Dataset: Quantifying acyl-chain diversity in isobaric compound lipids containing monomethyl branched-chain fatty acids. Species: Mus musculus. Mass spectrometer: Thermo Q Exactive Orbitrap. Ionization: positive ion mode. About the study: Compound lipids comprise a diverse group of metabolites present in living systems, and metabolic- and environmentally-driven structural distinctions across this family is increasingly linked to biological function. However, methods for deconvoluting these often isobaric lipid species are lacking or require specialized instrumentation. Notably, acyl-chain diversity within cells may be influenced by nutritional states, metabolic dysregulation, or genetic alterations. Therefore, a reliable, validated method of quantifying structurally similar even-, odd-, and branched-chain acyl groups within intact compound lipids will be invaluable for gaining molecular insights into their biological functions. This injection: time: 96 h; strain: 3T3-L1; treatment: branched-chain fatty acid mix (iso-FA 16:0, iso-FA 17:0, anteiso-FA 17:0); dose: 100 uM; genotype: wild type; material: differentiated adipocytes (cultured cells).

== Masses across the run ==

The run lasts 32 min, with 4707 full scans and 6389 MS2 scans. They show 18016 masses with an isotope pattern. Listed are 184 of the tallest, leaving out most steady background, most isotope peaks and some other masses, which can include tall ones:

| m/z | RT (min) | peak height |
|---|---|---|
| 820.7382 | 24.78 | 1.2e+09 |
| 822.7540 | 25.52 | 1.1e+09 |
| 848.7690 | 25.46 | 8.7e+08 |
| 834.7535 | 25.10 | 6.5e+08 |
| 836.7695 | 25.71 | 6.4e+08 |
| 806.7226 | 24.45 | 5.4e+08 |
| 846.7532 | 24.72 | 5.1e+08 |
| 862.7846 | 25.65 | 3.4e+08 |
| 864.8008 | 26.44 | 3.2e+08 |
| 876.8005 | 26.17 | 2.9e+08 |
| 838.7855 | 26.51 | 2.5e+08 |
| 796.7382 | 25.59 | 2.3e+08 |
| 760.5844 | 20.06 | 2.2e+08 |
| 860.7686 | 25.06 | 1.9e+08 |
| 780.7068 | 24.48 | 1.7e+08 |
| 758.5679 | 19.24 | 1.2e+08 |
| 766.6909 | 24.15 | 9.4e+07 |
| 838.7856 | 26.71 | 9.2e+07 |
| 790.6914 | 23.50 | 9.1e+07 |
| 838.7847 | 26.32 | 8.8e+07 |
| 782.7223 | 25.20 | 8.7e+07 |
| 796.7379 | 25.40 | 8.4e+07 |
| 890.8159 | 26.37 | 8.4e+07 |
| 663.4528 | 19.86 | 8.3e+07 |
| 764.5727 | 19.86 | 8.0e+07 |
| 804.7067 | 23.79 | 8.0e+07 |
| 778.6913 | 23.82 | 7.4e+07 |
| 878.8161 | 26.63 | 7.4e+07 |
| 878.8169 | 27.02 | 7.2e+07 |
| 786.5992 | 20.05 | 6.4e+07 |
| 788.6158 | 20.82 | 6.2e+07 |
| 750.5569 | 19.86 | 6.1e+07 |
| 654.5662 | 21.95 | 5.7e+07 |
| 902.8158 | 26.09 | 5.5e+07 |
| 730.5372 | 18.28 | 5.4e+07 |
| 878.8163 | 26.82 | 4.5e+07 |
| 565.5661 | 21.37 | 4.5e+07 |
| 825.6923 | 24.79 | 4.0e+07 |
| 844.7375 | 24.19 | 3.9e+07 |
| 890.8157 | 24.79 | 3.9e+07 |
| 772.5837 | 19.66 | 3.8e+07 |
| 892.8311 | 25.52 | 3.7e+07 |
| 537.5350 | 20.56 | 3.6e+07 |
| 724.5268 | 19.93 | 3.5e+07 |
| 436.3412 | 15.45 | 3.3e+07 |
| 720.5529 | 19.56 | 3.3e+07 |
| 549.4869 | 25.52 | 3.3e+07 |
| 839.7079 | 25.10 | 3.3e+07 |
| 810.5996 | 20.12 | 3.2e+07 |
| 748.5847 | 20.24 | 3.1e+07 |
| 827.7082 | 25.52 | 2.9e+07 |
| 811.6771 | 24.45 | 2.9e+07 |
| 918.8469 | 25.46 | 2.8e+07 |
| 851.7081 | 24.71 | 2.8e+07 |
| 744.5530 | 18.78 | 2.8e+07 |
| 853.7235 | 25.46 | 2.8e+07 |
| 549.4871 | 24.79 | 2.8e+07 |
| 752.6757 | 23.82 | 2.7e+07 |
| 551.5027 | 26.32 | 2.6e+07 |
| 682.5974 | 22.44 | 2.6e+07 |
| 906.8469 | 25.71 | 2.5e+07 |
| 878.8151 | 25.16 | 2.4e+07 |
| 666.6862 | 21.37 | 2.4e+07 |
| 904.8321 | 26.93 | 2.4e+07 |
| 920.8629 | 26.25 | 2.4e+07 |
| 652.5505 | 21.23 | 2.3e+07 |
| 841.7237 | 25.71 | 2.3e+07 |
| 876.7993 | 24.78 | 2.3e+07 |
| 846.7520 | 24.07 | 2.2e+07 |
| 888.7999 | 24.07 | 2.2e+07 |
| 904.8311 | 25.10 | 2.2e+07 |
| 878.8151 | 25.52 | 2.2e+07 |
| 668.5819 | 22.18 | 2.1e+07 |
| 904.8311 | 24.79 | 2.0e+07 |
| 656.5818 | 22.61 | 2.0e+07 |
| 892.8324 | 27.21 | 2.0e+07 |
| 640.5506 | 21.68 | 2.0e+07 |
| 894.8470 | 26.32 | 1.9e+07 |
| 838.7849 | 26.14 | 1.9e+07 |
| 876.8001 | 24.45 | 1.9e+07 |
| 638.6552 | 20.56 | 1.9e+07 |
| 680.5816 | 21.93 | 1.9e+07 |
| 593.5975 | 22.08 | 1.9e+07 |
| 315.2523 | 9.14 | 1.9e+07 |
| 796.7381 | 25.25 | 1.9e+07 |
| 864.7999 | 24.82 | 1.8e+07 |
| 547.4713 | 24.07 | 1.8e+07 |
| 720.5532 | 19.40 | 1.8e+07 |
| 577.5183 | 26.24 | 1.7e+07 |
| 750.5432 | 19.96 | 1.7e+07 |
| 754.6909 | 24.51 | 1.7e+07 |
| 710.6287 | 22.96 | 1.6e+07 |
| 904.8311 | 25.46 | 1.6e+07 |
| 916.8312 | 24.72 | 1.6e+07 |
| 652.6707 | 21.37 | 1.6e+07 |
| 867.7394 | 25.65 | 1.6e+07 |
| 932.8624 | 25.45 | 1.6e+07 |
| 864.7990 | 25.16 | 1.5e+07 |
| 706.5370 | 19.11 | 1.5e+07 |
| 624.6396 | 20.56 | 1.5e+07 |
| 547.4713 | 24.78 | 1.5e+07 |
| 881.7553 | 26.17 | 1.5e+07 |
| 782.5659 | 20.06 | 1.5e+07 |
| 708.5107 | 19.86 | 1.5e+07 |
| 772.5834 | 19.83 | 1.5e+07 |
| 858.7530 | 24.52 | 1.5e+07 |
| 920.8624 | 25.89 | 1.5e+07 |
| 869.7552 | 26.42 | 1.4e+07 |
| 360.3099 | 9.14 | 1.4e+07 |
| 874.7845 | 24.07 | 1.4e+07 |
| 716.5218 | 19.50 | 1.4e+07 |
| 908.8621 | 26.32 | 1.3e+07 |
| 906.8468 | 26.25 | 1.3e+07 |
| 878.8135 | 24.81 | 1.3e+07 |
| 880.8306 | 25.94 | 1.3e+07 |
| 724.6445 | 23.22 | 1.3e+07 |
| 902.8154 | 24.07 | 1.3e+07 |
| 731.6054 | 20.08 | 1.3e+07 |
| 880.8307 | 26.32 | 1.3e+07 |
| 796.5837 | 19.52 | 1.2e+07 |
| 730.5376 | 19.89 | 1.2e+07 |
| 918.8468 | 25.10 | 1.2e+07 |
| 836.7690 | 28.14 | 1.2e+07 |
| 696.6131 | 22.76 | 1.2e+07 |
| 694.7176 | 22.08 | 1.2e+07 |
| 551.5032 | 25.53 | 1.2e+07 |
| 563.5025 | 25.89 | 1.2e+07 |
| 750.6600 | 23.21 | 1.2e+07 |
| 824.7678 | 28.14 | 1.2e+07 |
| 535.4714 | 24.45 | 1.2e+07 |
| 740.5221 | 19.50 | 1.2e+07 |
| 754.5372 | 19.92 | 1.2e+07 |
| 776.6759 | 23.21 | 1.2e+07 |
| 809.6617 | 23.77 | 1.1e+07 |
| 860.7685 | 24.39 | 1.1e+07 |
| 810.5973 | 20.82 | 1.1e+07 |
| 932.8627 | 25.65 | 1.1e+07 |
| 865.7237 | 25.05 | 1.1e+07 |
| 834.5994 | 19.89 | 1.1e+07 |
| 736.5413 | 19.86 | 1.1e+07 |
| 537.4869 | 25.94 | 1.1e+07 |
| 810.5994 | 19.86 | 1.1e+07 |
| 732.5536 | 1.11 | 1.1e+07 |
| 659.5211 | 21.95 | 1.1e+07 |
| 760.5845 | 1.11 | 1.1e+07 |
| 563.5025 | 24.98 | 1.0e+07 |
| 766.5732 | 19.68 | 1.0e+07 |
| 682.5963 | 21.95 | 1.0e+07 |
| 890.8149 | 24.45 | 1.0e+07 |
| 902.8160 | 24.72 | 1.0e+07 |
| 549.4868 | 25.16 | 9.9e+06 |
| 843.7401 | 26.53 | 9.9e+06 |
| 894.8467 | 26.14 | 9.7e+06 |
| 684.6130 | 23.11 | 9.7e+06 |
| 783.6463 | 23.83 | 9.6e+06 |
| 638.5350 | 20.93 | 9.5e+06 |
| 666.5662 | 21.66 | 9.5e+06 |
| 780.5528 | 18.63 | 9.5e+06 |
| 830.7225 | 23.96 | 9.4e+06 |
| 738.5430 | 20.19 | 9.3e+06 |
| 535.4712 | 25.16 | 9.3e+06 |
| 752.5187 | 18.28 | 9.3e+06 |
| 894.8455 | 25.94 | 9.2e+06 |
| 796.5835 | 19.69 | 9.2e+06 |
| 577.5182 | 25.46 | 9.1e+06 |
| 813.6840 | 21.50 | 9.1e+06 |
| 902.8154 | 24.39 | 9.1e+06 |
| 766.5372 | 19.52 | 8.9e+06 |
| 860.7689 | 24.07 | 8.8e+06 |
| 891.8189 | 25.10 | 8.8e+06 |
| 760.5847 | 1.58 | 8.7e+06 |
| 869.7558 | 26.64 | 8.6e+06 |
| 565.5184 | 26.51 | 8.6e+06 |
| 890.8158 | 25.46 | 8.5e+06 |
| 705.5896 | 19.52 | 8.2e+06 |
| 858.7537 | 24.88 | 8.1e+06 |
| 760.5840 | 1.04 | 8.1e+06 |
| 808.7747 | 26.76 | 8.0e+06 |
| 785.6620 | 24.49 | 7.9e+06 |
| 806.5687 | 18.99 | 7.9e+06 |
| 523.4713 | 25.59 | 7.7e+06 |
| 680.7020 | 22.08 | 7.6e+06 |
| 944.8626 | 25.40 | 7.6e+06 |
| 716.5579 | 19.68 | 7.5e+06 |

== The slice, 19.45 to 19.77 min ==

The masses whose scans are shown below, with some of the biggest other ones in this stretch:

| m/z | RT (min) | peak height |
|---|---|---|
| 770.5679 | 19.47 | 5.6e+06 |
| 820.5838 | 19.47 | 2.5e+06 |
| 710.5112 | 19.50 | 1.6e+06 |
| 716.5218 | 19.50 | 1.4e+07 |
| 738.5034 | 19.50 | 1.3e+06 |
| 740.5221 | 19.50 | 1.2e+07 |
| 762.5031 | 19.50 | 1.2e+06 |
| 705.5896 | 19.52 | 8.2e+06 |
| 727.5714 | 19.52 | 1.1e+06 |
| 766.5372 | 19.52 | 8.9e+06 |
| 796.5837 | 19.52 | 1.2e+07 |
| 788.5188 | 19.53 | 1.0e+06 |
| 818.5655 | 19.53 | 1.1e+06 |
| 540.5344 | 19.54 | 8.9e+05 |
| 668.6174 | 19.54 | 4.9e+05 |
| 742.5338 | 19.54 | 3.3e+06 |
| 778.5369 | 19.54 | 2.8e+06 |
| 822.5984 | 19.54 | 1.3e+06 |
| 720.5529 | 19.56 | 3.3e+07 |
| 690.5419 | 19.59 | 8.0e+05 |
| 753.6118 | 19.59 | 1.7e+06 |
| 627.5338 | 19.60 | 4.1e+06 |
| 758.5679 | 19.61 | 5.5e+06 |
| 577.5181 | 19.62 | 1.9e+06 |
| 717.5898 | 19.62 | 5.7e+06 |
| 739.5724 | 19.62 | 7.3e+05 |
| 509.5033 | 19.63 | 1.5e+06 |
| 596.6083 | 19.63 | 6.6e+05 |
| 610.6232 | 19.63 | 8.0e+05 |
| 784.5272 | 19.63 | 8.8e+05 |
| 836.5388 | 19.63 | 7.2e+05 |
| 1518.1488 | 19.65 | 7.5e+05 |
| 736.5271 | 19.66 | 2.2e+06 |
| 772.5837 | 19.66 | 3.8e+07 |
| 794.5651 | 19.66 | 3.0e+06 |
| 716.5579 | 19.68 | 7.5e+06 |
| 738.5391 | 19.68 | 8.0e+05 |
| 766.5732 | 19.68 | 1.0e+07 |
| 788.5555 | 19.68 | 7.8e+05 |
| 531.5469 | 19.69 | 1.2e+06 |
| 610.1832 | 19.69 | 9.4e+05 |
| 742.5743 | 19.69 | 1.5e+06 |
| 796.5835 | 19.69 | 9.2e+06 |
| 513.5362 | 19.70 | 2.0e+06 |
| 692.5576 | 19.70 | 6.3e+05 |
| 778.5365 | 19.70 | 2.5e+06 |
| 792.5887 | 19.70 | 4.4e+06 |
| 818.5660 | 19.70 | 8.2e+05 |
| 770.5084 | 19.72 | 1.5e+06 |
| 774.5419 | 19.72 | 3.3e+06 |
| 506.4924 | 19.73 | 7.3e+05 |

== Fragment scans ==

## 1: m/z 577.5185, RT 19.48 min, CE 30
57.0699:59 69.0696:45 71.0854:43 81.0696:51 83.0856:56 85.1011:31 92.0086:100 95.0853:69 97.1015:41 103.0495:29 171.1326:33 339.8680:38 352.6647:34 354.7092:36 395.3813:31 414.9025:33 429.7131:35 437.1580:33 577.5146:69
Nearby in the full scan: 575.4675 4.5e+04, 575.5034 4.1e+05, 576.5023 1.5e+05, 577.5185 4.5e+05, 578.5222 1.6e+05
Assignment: Tentative composition C37H69O4+.

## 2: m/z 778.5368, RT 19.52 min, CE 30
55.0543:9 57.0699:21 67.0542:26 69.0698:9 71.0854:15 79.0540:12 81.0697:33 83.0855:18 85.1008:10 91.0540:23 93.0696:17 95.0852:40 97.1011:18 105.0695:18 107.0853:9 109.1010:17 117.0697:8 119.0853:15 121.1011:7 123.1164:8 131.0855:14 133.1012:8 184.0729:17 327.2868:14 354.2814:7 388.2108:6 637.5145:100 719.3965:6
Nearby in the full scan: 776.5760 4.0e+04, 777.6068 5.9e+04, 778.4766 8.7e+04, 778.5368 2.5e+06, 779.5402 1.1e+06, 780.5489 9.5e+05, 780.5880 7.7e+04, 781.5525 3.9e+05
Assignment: Ion formula C44H77NO8P+; adduct and structure open. Estimated probability 1.00. Likely class: Glycerophospholipids.
Peak assignments:
55.0543 C4H7+
57.0699 C4H9+
67.0542 C5H7+
69.0698 C5H9+
71.0854 C5H11+
79.0540 C6H7+
81.0697 C6H9+
83.0855 C6H11+
85.1008 C6H13+
91.0540 C7H7+
93.0696 C7H9+
95.0852 C7H11+
97.1011 C7H13+
105.0695 C8H9+
107.0853 C8H11+
109.1010 C8H13+
117.0697 C9H9+
119.0853 C9H11+
121.1011 C9H13+
123.1164 C9H15+
131.0855 C10H11+
133.1012 C10H13+
184.0729 C5H15NO4P+
388.2108 C22H30NO5+

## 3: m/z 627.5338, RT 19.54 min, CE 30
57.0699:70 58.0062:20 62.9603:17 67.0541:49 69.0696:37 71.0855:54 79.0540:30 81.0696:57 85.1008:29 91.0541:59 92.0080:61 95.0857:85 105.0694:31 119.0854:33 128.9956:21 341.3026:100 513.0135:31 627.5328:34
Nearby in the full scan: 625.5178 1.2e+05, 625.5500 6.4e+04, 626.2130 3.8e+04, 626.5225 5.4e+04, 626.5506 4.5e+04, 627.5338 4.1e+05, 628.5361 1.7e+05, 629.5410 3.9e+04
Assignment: Tentative composition C41H71O4+. Estimated probability 0.59.
Peak assignments:
57.0699 C4H9+
67.0541 C5H7+
69.0696 C5H9+
71.0855 C5H11+
79.0540 C6H7+
81.0696 C6H9+
85.1008 C6H13+
91.0541 C7H7+
95.0857 C7H11+
105.0694 C8H9+
119.0854 C9H11+
627.5328 C41H71O4+ (precursor)

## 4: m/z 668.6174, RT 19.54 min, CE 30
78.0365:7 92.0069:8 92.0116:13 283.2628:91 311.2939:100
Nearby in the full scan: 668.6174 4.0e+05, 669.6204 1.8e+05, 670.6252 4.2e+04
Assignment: Tentative composition C41H82NO5+. Estimated probability 0.83.
Peak assignments:
283.2628 C18H35O2+
311.2939 C20H39O2+

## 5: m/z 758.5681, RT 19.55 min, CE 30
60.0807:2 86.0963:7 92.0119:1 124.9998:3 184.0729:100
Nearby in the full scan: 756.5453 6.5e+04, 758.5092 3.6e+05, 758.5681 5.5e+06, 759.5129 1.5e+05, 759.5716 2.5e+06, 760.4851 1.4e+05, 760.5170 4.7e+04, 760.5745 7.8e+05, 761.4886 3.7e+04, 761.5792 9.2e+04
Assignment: Lipid: PC 34:2 (C42H80NO8P, [M+H]+). Sum composition; the individual chains are not resolved.
Peak assignments:
86.0963 C5H12N+
184.0729 C5H15NO4P+

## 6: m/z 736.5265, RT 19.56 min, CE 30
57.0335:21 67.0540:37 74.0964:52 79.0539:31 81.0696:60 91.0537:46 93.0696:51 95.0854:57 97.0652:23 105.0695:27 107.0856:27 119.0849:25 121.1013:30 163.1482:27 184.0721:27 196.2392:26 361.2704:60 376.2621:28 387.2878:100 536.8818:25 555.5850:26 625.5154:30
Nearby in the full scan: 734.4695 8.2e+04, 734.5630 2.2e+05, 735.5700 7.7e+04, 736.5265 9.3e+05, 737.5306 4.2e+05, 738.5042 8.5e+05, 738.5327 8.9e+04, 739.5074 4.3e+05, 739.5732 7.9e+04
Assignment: Ion formula C42H75NO7P+; adduct and structure open. Estimated probability 0.95. Likely class: Glycerophospholipids.
Peak assignments:
57.0335 C3H5O+
67.0540 C5H7+
74.0964 C4H12N+
79.0539 C6H7+
81.0696 C6H9+
91.0537 C7H7+
93.0696 C7H9+
95.0854 C7H11+
97.0652 C6H9O+
105.0695 C8H9+
107.0856 C8H11+
119.0849 C9H11+
121.1013 C9H13+
163.1482 C12H19+
184.0721 C5H15NO4P+
376.2621 C26H34NO+
387.2878 C25H39O3+
555.5850 C40H75+

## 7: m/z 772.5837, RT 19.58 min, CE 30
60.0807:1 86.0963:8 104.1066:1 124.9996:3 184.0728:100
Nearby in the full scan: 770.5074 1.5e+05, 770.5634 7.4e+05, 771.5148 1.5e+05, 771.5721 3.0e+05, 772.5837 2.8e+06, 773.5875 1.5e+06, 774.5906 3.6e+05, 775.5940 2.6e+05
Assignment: Ion formula C43H83NO8P+; adduct and structure open. Estimated probability 1.00. Likely class: Glycerophospholipids.
Peak assignments:
86.0963 C5H12N+
184.0728 C5H15NO4P+

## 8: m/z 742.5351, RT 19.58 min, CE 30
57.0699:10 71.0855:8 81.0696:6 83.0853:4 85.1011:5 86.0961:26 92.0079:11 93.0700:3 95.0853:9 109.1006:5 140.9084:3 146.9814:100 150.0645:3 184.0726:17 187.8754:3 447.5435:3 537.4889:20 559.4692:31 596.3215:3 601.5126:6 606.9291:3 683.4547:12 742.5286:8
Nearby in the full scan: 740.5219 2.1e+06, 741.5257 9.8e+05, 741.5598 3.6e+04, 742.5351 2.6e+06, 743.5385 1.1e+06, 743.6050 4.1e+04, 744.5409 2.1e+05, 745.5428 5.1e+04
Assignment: Tentative composition C39H78NNaO8P+. Estimated probability 0.90. Likely class: Glycerophospholipids.
Peak assignments:
57.0699 C4H9+
71.0855 C5H11+
81.0696 C6H9+
85.1011 C6H13+
86.0961 C5H12N+
95.0853 C7H11+
109.1006 C8H13+
146.9814 C2H5NaO4P+
537.4889 C37H63NO+•
742.5286 C39H78NNaO8P+ (precursor)

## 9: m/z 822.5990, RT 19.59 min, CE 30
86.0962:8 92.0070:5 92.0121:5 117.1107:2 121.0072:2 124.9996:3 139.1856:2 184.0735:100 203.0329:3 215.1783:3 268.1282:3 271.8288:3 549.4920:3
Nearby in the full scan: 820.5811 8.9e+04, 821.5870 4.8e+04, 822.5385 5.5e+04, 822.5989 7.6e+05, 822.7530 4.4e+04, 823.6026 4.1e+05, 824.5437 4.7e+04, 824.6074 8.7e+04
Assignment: Ion formula C47H85NO8P+; adduct and structure open. Estimated probability 0.99. Likely class: Glycerophospholipids.
Peak assignments:
86.0962 C5H12N+
184.0735 C5H15NO4P+

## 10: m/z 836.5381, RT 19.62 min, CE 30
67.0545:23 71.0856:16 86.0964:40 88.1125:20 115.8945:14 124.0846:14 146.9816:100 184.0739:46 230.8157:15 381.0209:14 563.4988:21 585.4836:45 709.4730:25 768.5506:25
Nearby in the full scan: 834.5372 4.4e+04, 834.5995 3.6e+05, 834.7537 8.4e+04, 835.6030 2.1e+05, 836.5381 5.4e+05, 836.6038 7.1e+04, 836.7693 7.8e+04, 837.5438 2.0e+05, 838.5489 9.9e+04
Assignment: By mass alone: 86.0964 C5H12N+, 71.0856 C5H11+, 67.0545 C5H7+.

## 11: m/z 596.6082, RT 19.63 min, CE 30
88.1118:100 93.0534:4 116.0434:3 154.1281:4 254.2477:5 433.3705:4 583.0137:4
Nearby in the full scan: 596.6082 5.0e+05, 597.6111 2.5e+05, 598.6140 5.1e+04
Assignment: By mass alone: 88.1118 C5H14N+. Tentative formulas, best first: C37H78N3O2+, score 0.27.

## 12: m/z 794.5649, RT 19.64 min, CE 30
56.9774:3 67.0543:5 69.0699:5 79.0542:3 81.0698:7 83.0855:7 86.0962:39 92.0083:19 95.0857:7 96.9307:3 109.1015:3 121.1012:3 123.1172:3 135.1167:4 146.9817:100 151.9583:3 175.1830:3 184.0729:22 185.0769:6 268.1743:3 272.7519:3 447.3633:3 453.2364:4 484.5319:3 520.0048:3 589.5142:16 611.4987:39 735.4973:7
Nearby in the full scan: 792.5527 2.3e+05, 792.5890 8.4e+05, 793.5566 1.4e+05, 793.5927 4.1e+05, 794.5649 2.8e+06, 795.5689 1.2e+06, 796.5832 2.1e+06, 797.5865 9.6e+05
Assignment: Tentative composition C43H82NNaO8P+. Estimated probability 0.67.
Peak assignments:
67.0543 C5H7+
69.0699 C5H9+
81.0698 C6H9+
83.0855 C6H11+
86.0962 C5H12N+
95.0857 C7H11+
135.1167 C10H15+
146.9817 C2H5NaO4P+
453.2364 C22H39NaO6P+
589.5142 C36H70NaO4+

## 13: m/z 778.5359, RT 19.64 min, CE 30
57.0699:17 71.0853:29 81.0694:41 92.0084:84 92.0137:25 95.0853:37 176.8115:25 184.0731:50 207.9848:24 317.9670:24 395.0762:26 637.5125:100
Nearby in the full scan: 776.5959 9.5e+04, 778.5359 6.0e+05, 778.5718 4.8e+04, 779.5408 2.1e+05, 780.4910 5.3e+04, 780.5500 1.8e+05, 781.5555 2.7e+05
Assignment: Tentative composition C44H77NO8P+.

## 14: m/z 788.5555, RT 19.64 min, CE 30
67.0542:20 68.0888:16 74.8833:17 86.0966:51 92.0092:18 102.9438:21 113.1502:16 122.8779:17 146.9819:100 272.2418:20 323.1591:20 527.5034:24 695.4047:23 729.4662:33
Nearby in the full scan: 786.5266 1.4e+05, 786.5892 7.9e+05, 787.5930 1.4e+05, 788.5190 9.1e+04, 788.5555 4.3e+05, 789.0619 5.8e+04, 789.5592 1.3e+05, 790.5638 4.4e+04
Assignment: Likely the lipid PC O-36:5 (C44H80NO7P, [M+Na]+). This scan alone may not settle the call. Estimated probability 0.75.
Peak assignments:
67.0542 C5H7+
86.0966 C5H12N+
146.9819 C2H5NaO4P+
323.1591 C12H29NaO6P+
527.5034 C33H67O4+

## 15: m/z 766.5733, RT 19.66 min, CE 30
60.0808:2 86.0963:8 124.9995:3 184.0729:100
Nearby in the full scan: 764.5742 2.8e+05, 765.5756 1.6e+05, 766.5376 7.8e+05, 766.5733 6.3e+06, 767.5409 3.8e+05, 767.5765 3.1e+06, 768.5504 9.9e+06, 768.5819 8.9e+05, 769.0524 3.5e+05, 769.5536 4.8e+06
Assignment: Comes out with scan 14, and the two masses fit one molecule, C44H80NO7P, as [M+Na]+ there and [M+H]+ here. The ion is then C44H81NO7P+.
Peak assignments:
86.0963 C5H12N+
184.0729 C5H15NO4P+

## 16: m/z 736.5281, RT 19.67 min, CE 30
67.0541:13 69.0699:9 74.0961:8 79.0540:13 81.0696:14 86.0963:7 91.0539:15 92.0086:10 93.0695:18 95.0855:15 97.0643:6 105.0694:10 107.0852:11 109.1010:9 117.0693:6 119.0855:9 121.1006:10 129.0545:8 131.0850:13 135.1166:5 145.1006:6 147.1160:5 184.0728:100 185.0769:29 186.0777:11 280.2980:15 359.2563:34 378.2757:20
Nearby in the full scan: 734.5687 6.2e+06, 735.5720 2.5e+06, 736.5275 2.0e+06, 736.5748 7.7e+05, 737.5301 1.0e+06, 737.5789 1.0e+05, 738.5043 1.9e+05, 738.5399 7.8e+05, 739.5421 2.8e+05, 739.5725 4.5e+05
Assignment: ether phosphatidylcholine; PC O-34:6; C42H74NO7P; [M+H]+.
Peak assignments:
67.0541 C5H7+
69.0699 C5H9+
74.0961 C4H12N+
79.0540 C6H7+
81.0696 C6H9+
86.0963 C5H12N+
91.0539 C7H7+
93.0695 C7H9+
95.0855 C7H11+
97.0643 C6H9O+
105.0694 C8H9+
107.0852 C8H11+
109.1010 C8H13+
117.0693 C9H9+
119.0855 C9H11+
121.1006 C9H13+
129.0545 C6H9O3+
131.0850 C10H11+
135.1166 C10H15+
145.1006 C11H13+
147.1160 C11H15+
184.0728 C5H15NO4P+
359.2563 C23H35O3+
378.2757 C19H41NO4P+

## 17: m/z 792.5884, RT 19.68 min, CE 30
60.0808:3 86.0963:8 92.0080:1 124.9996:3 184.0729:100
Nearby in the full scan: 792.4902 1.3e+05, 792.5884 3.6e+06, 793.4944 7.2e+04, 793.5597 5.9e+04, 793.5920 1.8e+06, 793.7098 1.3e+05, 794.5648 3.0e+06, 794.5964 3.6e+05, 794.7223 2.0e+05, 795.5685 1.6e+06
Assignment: Lipid: PC O-38:6 (C46H82NO7P, [M+H]+). Only the total of carbons and double bonds is known.
Peak assignments:
86.0963 C5H12N+
184.0729 C5H15NO4P+

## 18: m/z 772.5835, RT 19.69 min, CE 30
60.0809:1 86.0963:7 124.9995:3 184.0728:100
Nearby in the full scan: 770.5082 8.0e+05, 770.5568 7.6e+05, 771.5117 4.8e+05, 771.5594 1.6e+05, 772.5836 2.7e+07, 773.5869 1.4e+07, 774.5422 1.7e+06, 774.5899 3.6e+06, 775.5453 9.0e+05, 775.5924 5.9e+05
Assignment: Ion C43H83NO8P+, likely [M+H]+ of C43H82NO8P; structure open. Estimated probability 0.99. Likely class: Glycerophospholipids.
Peak assignments:
86.0963 C5H12N+
184.0728 C5H15NO4P+

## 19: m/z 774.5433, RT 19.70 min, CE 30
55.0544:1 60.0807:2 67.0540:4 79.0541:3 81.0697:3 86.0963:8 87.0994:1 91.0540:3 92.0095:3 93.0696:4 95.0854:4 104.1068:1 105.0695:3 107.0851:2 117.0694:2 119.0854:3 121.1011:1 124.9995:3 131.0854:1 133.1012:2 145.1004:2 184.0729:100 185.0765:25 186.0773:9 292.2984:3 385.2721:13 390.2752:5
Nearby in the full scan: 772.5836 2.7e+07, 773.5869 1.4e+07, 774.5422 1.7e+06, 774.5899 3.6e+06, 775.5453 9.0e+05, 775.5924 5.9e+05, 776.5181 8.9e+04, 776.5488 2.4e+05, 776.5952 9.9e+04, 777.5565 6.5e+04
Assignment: Ion formula C45H77NO7P+; adduct and structure open. Estimated probability 0.99. Likely class: Glycerophospholipids.
Peak assignments:
67.0540 C5H7+
86.0963 C5H12N+
184.0729 C5H15NO4P+
385.2721 C25H37O3+
390.2752 C20H41NO4P+

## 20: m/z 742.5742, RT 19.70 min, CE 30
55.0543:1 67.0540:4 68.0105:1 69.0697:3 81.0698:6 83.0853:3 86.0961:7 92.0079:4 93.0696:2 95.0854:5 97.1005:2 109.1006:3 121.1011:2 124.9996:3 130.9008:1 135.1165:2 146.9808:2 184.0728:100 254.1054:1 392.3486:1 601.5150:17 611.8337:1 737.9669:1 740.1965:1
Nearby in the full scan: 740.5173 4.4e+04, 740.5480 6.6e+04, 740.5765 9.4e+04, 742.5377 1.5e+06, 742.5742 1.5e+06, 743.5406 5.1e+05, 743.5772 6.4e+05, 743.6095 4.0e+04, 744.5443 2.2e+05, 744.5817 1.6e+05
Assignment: Ion C42H81NO7P+, likely [M+H]+ of C42H80NO7P; structure open. Estimated probability 0.85. Likely class: Glycerophospholipids.
Peak assignments:
67.0540 C5H7+
81.0698 C6H9+
86.0961 C5H12N+
95.0854 C7H11+
184.0728 C5H15NO4P+

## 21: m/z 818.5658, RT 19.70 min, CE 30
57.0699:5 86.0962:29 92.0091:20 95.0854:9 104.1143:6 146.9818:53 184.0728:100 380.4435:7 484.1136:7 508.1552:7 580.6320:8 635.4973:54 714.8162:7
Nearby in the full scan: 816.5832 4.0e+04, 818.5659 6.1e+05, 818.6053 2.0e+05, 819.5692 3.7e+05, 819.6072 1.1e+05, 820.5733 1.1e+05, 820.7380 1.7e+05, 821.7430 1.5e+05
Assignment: Ion formula C45H82NNaO8P+; adduct and structure open. Estimated probability 0.97. Likely class: Glycerophospholipids.
Peak assignments:
57.0699 C4H9+
86.0962 C5H12N+
95.0854 C7H11+
146.9818 C2H5NaO4P+

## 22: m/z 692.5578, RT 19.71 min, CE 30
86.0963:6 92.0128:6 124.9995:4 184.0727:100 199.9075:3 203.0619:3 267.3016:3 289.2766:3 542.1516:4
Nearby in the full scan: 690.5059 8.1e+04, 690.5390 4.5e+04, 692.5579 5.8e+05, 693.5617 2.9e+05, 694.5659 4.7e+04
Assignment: Level 3: PC O-30:0 | C38H78NO7P | [M+H]+.
Peak assignments:
86.0963 C5H12N+
184.0727 C5H15NO4P+

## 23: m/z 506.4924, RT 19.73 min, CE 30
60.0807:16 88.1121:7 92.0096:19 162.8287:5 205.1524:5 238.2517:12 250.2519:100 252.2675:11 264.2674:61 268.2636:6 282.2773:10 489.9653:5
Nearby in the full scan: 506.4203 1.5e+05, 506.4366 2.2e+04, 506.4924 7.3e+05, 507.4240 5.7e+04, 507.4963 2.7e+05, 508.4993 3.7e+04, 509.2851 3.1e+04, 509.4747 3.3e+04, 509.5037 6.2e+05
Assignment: Level 3: Cer 33:1;O2 | C33H65NO3 | [M+H-H2O]+.
Peak assignments:
88.1121 C5H14N+
238.2517 C16H32N+
250.2519 C17H32N+
252.2675 C17H34N+
264.2674 C18H34N+
268.2636 C17H34NO+

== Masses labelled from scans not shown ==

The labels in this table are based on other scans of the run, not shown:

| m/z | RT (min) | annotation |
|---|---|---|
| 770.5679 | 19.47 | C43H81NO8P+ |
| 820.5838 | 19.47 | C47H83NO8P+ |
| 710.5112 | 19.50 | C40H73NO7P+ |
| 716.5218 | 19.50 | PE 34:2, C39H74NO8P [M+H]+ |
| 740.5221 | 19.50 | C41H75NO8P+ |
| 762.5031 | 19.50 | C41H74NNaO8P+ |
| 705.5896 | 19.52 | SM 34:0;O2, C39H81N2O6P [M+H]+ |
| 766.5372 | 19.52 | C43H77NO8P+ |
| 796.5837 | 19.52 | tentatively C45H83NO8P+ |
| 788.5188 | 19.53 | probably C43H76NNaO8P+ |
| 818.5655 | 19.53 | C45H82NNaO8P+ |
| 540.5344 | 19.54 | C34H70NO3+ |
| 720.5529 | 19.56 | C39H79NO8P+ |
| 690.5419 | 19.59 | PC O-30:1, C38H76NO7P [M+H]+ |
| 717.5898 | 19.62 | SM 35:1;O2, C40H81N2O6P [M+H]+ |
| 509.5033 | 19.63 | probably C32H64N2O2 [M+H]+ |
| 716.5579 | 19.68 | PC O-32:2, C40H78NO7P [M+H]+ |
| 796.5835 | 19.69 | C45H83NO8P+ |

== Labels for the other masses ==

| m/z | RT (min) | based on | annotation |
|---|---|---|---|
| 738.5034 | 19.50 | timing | probably [M+Na]+ of the molecule that gives 716.5218 (PE 34:2) |
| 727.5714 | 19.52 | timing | probably [M+Na]+ of the molecule that gives 705.5896 (SM 34:0;O2) |
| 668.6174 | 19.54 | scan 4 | tentatively C41H82NO5+ |
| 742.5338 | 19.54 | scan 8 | tentatively C39H78NNaO8P+ |
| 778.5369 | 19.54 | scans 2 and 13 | C44H77NO8P+ |
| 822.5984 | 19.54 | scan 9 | C47H85NO8P+ |
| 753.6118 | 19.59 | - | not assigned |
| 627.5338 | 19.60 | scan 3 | tentatively C41H71O4+ |
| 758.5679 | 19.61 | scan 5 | PC 34:2, C42H80NO8P [M+H]+ |
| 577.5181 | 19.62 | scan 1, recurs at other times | tentatively C37H69O4+ (perhaps background, or a peak's tail) |
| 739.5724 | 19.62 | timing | probably [M+Na]+ of the molecule that gives 717.5898 (SM 35:1;O2) |
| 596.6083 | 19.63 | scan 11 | not assigned |
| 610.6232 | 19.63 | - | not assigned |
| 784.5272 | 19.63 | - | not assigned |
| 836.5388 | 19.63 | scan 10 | not assigned |
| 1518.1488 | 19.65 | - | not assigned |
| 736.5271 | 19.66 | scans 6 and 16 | PC O-34:6, C42H74NO7P [M+H]+ |
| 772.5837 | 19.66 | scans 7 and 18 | probably C43H82NO8P [M+H]+ |
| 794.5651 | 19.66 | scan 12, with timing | probably [M+Na]+ of the molecule that gives 772.5837 (C43H82NO8P) |
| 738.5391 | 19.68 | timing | probably [M+Na]+ of the molecule that gives 716.5579 (PC O-32:2) |
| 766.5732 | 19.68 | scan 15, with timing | probably [M+H]+ of the molecule that gives 788.5555 (likely PC O-36:5) |
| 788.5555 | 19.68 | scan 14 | likely PC O-36:5, C44H80NO7P [M+Na]+ |
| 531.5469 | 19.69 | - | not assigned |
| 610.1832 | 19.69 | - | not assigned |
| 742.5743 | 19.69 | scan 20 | probably C42H80NO7P [M+H]+ |
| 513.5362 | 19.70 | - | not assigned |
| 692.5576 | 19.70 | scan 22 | PC O-30:0, C38H78NO7P [M+H]+ |
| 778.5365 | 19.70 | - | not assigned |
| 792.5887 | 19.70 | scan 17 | PC O-38:6, C46H82NO7P [M+H]+ |
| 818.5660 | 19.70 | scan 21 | C45H82NNaO8P+ |
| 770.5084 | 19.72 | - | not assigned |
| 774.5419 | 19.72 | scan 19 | C45H77NO7P+ |
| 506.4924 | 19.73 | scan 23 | Cer 33:1;O2, C33H65NO3 [M+H-H2O]+ |

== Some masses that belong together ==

- At 19.50 min, 2 masses probably come from one molecule, PE 34:2 (C39H74NO8P): 716.5218 [M+H]+ and 738.5034 [M+Na]+.
- At 19.52 min, 2 masses probably come from one molecule, SM 34:0;O2 (C39H81N2O6P): 705.5896 [M+H]+ and 727.5714 [M+Na]+.
- At 19.62 min, 2 masses probably come from one molecule, SM 35:1;O2 (C40H81N2O6P): 717.5898 [M+H]+ and 739.5724 [M+Na]+.
- At 19.66 min, 2 masses probably come from one molecule, C43H82NO8P: 772.5837 [M+H]+ and 794.5651 [M+Na]+.
- At 19.68 min, 2 masses probably come from one molecule, likely PC O-36:5 (C44H80NO7P): 788.5555 [M+Na]+ and 766.5732 [M+H]+.
- At 19.68 min, 2 masses probably come from one molecule, PC O-32:2 (C40H78NO7P): 716.5579 [M+H]+ and 738.5391 [M+Na]+.